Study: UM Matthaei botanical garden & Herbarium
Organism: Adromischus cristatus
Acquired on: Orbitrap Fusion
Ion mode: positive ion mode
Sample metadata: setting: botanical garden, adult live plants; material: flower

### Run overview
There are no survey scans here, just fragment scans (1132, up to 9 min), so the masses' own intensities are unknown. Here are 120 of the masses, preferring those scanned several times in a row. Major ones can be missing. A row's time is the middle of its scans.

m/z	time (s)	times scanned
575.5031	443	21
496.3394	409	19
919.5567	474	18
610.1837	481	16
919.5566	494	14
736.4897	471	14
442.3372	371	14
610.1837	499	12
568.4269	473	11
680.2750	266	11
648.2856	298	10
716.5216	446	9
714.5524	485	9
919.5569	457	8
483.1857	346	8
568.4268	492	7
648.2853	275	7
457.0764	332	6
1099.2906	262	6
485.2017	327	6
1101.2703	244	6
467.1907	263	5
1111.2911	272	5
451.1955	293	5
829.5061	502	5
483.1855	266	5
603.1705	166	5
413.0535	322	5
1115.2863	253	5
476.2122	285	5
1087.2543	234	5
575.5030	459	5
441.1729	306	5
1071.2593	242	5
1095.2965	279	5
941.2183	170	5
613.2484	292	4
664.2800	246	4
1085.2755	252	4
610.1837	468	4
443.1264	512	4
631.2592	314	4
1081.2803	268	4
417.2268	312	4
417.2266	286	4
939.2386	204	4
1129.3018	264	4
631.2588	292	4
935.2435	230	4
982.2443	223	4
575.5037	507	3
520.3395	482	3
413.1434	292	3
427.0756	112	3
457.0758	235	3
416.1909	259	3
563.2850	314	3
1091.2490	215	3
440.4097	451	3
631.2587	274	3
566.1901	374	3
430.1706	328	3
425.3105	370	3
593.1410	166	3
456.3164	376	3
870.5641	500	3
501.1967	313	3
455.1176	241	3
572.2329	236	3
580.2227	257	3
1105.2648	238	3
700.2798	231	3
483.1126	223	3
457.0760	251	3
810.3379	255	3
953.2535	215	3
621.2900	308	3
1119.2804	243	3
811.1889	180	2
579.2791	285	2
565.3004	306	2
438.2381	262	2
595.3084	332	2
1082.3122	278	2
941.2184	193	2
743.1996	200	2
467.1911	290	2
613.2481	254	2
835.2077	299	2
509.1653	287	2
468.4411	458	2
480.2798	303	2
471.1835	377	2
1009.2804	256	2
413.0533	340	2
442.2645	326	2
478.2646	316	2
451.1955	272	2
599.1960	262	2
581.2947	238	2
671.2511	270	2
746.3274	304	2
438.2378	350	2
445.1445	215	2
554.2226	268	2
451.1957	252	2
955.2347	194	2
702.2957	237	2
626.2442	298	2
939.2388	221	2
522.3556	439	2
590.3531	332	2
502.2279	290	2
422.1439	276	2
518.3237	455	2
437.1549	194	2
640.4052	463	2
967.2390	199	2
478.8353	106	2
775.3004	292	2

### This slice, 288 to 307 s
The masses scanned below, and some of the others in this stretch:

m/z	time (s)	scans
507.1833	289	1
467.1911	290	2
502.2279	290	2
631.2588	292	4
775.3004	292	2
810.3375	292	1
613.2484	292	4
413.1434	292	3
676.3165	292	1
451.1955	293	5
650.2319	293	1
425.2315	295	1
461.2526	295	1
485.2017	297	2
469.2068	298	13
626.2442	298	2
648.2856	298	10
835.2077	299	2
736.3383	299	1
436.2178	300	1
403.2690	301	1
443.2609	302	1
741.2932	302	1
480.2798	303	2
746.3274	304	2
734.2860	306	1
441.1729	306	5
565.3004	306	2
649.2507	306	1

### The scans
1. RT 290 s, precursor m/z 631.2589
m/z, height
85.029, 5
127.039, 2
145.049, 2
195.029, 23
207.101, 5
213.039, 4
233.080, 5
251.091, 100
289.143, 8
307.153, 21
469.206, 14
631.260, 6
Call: C29H43O15+; most likely C29H42O15 as [M+H]+. No structure assigned.
Peaks: 85.029: C4H5O2+; 195.029: C9H7O5+; 207.101: C12H15O3+; 233.080: C13H13O4+; 251.091: C13H15O5+; 289.143: C17H21O4+; 307.153: C17H23O5+; 469.206: C23H33O10+; 631.260: precursor

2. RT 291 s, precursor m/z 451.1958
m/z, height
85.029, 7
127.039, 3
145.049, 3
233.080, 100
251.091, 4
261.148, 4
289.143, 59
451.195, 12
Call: Tentative composition C23H31O9+.
Peaks: 85.029: C4H5O2+; 233.080: C13H13O4+; 289.143: C17H21O4+; 451.195: precursor

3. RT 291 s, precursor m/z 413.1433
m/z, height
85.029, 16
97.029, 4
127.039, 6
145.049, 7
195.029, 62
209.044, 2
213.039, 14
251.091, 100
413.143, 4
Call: Tentative composition C19H25O10+.
Peaks: 85.029: C4H5O2+; 127.039: C6H7O3+; 145.049: C6H9O4+; 195.029: C9H7O5+; 213.039: C9H9O6+; 251.091: C13H15O5+; 413.143: precursor

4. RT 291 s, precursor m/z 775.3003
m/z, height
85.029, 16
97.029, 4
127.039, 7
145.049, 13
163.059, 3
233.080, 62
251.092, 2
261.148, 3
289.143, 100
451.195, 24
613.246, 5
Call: Tentative composition C35H51O19+.
Peaks: 85.029: C4H5O2+; 97.029: C5H5O2+; 127.039: C6H7O3+; 145.049: C6H9O4+; 233.080: C13H13O4+; 289.143: C17H21O4+; 451.195: C23H31O9+

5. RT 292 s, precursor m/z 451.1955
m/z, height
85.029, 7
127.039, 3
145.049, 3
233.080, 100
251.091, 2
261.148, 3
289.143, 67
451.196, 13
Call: Tentative composition C23H31O9+.
Peaks: 85.029: C4H5O2+; 233.080: C13H13O4+; 289.143: C17H21O4+; 451.196: precursor

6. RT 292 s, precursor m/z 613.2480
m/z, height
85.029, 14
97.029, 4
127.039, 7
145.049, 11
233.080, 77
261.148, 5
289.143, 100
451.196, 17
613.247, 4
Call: Comes out with scan 1, and the two masses fit one molecule, C29H42O15, as [M+H]+ there and [M+H-H2O]+ here. So this ion is probably C29H41O14+.
Peaks: 85.029: C4H5O2+; 97.029: C5H5O2+; 127.039: C6H7O3+; 145.049: C6H9O4+; 233.080: C13H13O4+; 261.148: C16H21O3+; 289.143: C17H21O4+; 451.196: C23H31O9+; 613.247: precursor

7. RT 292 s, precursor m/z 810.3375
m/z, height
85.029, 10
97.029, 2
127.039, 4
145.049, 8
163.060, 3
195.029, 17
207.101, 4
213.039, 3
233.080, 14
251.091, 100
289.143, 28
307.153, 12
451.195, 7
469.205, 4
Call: Tentative composition C35H56NO20+. A better scan would help confirm this.
Peaks: 85.029: C4H5O2+; 127.039: C6H7O3+; 145.049: C6H9O4+; 195.029: C9H7O5+; 207.101: C12H15O3+; 233.080: C13H13O4+; 251.091: C13H15O5+; 289.143: C17H21O4+; 307.153: C17H23O5+; 451.195: C23H31O9+

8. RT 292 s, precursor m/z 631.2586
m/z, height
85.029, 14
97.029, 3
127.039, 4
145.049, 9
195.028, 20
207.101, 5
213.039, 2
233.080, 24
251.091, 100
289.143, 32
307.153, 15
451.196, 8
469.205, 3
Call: C29H43O15+; most likely C29H42O15 as [M+H]+. No structure assigned.
Peaks: 85.029: C4H5O2+; 127.039: C6H7O3+; 145.049: C6H9O4+; 195.028: C9H7O5+; 207.101: C12H15O3+; 233.080: C13H13O4+; 251.091: C13H15O5+; 289.143: C17H21O4+; 307.153: C17H23O5+; 451.196: C23H31O9+

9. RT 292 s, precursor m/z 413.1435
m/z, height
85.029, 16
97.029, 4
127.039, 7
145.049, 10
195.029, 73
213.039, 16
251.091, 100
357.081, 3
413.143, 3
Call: Tentative composition C19H25O10+.
Peaks: 85.029: C4H5O2+; 97.029: C5H5O2+; 127.039: C6H7O3+; 145.049: C6H9O4+; 195.029: C9H7O5+; 213.039: C9H9O6+; 251.091: C13H15O5+; 413.143: precursor

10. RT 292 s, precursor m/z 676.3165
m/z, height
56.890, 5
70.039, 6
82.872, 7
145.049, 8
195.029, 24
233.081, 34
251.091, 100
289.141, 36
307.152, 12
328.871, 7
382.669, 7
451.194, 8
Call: Tentative composition C31H50NO15+. Another ion of the same compound would help confirm this.
Peaks: 145.049: C6H9O4+; 195.029: C9H7O5+; 233.081: C13H13O4+; 251.091: C13H15O5+

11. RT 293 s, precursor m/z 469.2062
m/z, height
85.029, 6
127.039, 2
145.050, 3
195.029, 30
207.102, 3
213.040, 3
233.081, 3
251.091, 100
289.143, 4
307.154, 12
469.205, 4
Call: Tentative composition C23H33O10+.
Peaks: 85.029: C4H5O2+; 195.029: C9H7O5+; 251.091: C13H15O5+; 289.143: C17H21O4+; 307.154: C17H23O5+; 469.205: precursor

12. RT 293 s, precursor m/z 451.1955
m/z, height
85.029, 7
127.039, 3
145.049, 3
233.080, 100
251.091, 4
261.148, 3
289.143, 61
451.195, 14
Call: Tentative composition C23H31O9+.
Peaks: 85.029: C4H5O2+; 233.080: C13H13O4+; 289.143: C17H21O4+; 451.195: precursor

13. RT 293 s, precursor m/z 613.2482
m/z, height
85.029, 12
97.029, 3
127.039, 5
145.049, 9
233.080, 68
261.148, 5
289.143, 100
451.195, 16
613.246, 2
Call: Comes out with scan 1, and the two masses fit one molecule, C29H42O15, as [M+H]+ there and [M+H-H2O]+ here. So this ion is probably C29H41O14+.
Peaks: 85.029: C4H5O2+; 127.039: C6H7O3+; 145.049: C6H9O4+; 233.080: C13H13O4+; 261.148: C16H21O3+; 289.143: C17H21O4+; 451.195: C23H31O9+; 613.246: precursor

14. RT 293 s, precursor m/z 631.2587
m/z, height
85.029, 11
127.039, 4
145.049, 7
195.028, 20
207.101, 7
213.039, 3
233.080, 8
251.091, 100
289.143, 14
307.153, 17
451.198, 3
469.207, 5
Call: C29H43O15+; most likely C29H42O15 as [M+H]+. No structure assigned.
Peaks: 85.029: C4H5O2+; 145.049: C6H9O4+; 195.028: C9H7O5+; 207.101: C12H15O3+; 233.080: C13H13O4+; 251.091: C13H15O5+; 289.143: C17H21O4+; 307.153: C17H23O5+; 469.207: C23H33O10+

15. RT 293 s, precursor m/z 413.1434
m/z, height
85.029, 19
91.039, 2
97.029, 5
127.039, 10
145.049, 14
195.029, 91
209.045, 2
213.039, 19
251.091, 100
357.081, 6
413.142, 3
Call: Tentative composition C19H25O10+.
Peaks: 85.029: C4H5O2+; 97.029: C5H5O2+; 127.039: C6H7O3+; 145.049: C6H9O4+; 195.029: C9H7O5+; 213.039: C9H9O6+; 251.091: C13H15O5+; 357.081: C15H17O10+ (loss of C4H8); 413.142: precursor

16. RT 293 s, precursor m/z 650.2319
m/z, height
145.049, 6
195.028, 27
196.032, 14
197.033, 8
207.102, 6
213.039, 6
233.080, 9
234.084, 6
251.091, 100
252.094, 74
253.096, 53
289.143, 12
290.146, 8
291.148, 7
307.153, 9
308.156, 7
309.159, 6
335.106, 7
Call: Low-mass fragments fit 145.049 C6H9O4+.

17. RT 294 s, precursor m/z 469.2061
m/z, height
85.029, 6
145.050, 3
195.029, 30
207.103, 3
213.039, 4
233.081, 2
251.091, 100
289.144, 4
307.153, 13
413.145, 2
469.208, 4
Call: Tentative composition C23H33O10+.
Peaks: 85.029: C4H5O2+; 195.029: C9H7O5+; 251.091: C13H15O5+; 289.144: C17H21O4+; 307.153: C17H23O5+; 469.208: precursor

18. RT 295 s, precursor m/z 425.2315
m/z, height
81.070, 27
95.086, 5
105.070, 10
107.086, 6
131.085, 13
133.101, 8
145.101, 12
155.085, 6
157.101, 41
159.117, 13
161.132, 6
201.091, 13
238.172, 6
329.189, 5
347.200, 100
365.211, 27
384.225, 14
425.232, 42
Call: C26H33O5+; most likely C26H32O5 as [M+H]+. No structure assigned. Class: Steroids and steroid derivatives.
Peaks: 81.070: C6H9+; 95.086: C7H11+; 105.070: C8H9+; 107.086: C8H11+; 131.085: C10H11+; 133.101: C10H13+; 145.101: C11H13+; 155.085: C12H11+; 157.101: C12H13+; 159.117: C12H15+; 161.132: C12H17+; 201.091: C13H13O2+; 329.189: C24H25O+; 347.200: C24H27O2+ (loss of C2H6O3); 365.211: C24H29O3+ (loss of C2H4O2); 425.232: precursor

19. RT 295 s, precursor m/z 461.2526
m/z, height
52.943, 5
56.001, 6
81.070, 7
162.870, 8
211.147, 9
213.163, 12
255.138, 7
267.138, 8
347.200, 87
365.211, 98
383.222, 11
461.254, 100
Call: C26H37O7+; most likely C26H36O7 as [M+H]+. No structure assigned. Class: Steroids and steroid derivatives.
Ranked candidates for C26H36O7 [M+H]+: 5beta-hydroxybufotalin, CC(=O)OC1CC2(O)C3CCC4(O)CC(O)CCC4(C)C3CCC2(C)C1c1ccc(=O)oc1 0.38; CC(=O)OC1CC(O)C2(C)C3CCC4(C)C(c5ccc(=O)oc5)CCC4(O)C3CCC2(O)C1 0.03; none of these 0.59
Peaks: 81.070: C6H9+; 211.147: C16H19+; 213.163: C16H21+; 255.138: C17H19O2+; 267.138: C18H19O2+; 347.200: C24H27O2+; 365.211: C24H29O3+; 383.222: C24H31O4+ (loss of C2H6O3); 461.254: precursor

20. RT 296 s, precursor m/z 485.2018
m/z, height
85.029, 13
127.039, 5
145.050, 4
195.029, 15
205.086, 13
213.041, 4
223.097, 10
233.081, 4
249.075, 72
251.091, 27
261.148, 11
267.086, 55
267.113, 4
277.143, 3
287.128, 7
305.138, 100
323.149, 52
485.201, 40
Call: Tentative composition C23H33O11+.
Peaks: 85.029: C4H5O2+; 127.039: C6H7O3+; 195.029: C9H7O5+; 205.086: C12H13O3+; 223.097: C12H15O4+; 233.081: C13H13O4+; 249.075: C13H13O5+; 251.091: C13H15O5+; 261.148: C16H21O3+; 267.086: C13H15O6+; 287.128: C17H19O4+; 305.138: C17H21O5+; 323.149: C17H23O6+; 485.201: precursor

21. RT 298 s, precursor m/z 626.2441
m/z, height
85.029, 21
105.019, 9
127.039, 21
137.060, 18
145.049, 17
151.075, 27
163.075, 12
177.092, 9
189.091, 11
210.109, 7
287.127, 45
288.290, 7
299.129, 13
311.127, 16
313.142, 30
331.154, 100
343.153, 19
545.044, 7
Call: C29H40NO14+; most likely C29H36O14 as [M+NH4]+. No structure assigned.
Ranked candidates for C29H36O14 [M+NH4]+: COc1cc(C2Oc3c(OC)cc(CCCO)cc3C2COC2OC(COC(=O)CC(=O)O)C(O)C(O)C2O)ccc1O (in silico) 0.21; none of these 0.79
Peaks: 85.029: C4H5O2+; 105.019: C3H5O4+; 127.039: C6H7O3+; 137.060: C8H9O2+; 145.049: C6H9O4+; 151.075: C9H11O2+; 163.075: C10H11O2+; 177.092: C11H13O2+; 189.091: C12H13O2+; 287.127: C17H19O4+; 299.129: C18H19O4+; 331.154: C19H23O5+; 343.153: C20H23O5+

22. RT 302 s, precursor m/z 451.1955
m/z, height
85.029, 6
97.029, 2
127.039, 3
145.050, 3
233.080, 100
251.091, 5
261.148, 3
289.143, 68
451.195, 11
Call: Tentative composition C23H31O9+.
Peaks: 85.029: C4H5O2+; 233.080: C13H13O4+; 251.091: C13H15O5+; 289.143: C17H21O4+; 451.195: precursor

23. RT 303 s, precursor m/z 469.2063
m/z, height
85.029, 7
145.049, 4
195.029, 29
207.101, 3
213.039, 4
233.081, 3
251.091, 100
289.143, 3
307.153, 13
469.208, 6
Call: Tentative composition C23H33O10+.
Peaks: 85.029: C4H5O2+; 195.029: C9H7O5+; 251.091: C13H15O5+; 307.153: C17H23O5+; 469.208: precursor

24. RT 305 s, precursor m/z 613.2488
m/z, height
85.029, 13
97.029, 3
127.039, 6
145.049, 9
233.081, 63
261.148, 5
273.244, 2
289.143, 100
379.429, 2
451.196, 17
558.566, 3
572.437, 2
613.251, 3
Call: This mass peaks at the same time as that of scan 1, and the two masses fit one molecule, C29H42O15, as [M+H]+ there and [M+H-H2O]+ here. So this ion is probably C29H41O14+.
Peaks: 85.029: C4H5O2+; 127.039: C6H7O3+; 145.049: C6H9O4+; 233.081: C13H13O4+; 261.148: C16H21O3+; 289.143: C17H21O4+; 451.196: C23H31O9+; 613.251: precursor

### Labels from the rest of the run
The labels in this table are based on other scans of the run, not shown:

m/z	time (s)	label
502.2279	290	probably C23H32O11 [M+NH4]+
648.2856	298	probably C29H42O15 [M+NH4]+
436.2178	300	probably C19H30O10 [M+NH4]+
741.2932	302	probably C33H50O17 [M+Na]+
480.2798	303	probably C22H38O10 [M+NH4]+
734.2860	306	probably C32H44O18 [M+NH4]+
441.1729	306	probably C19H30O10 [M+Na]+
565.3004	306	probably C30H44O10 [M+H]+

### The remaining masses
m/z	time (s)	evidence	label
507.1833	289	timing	probably [M+Na]+ of the molecule that gives 502.2279 (C23H32O11)
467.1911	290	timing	probably [M+H-H2O]+ of the molecule that gives 502.2279 (C23H32O11)
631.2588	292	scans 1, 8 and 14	probably C29H42O15 [M+H]+
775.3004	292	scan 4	tentatively C35H51O19+
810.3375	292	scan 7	tentatively C35H56NO20+
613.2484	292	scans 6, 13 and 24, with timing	probably [M+H-H2O]+ of the molecule that gives 631.2588 (C29H42O15)
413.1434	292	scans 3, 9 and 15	tentatively C19H25O10+
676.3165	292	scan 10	tentatively C31H50NO15+
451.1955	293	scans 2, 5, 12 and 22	tentatively C23H31O9+
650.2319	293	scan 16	unknown
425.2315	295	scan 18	probably C26H32O5 [M+H]+
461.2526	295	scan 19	probably C26H36O7 [M+H]+
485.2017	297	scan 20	tentatively C23H33O11+
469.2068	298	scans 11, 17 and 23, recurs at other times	tentatively C23H33O10+ (perhaps background, or a peak's tail)
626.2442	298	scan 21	probably C29H36O14 [M+NH4]+
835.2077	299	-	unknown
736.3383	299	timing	probably [M+NH4]+ of the molecule that gives 741.2932 (C33H50O17)
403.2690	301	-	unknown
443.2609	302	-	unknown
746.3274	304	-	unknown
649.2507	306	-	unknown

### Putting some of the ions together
- At 290 s, 3 masses probably come from one molecule, C23H32O11: 502.2279 [M+NH4]+, 507.1833 [M+Na]+ and 467.1911 [M+H-H2O]+.
- At 292 s, 2 masses probably come from one molecule, C29H42O15: 631.2588 [M+H]+ and 613.2484 [M+H-H2O]+.
- At 302 s, 2 masses probably come from one molecule, C33H50O17: 741.2932 [M+Na]+ and 736.3383 [M+NH4]+.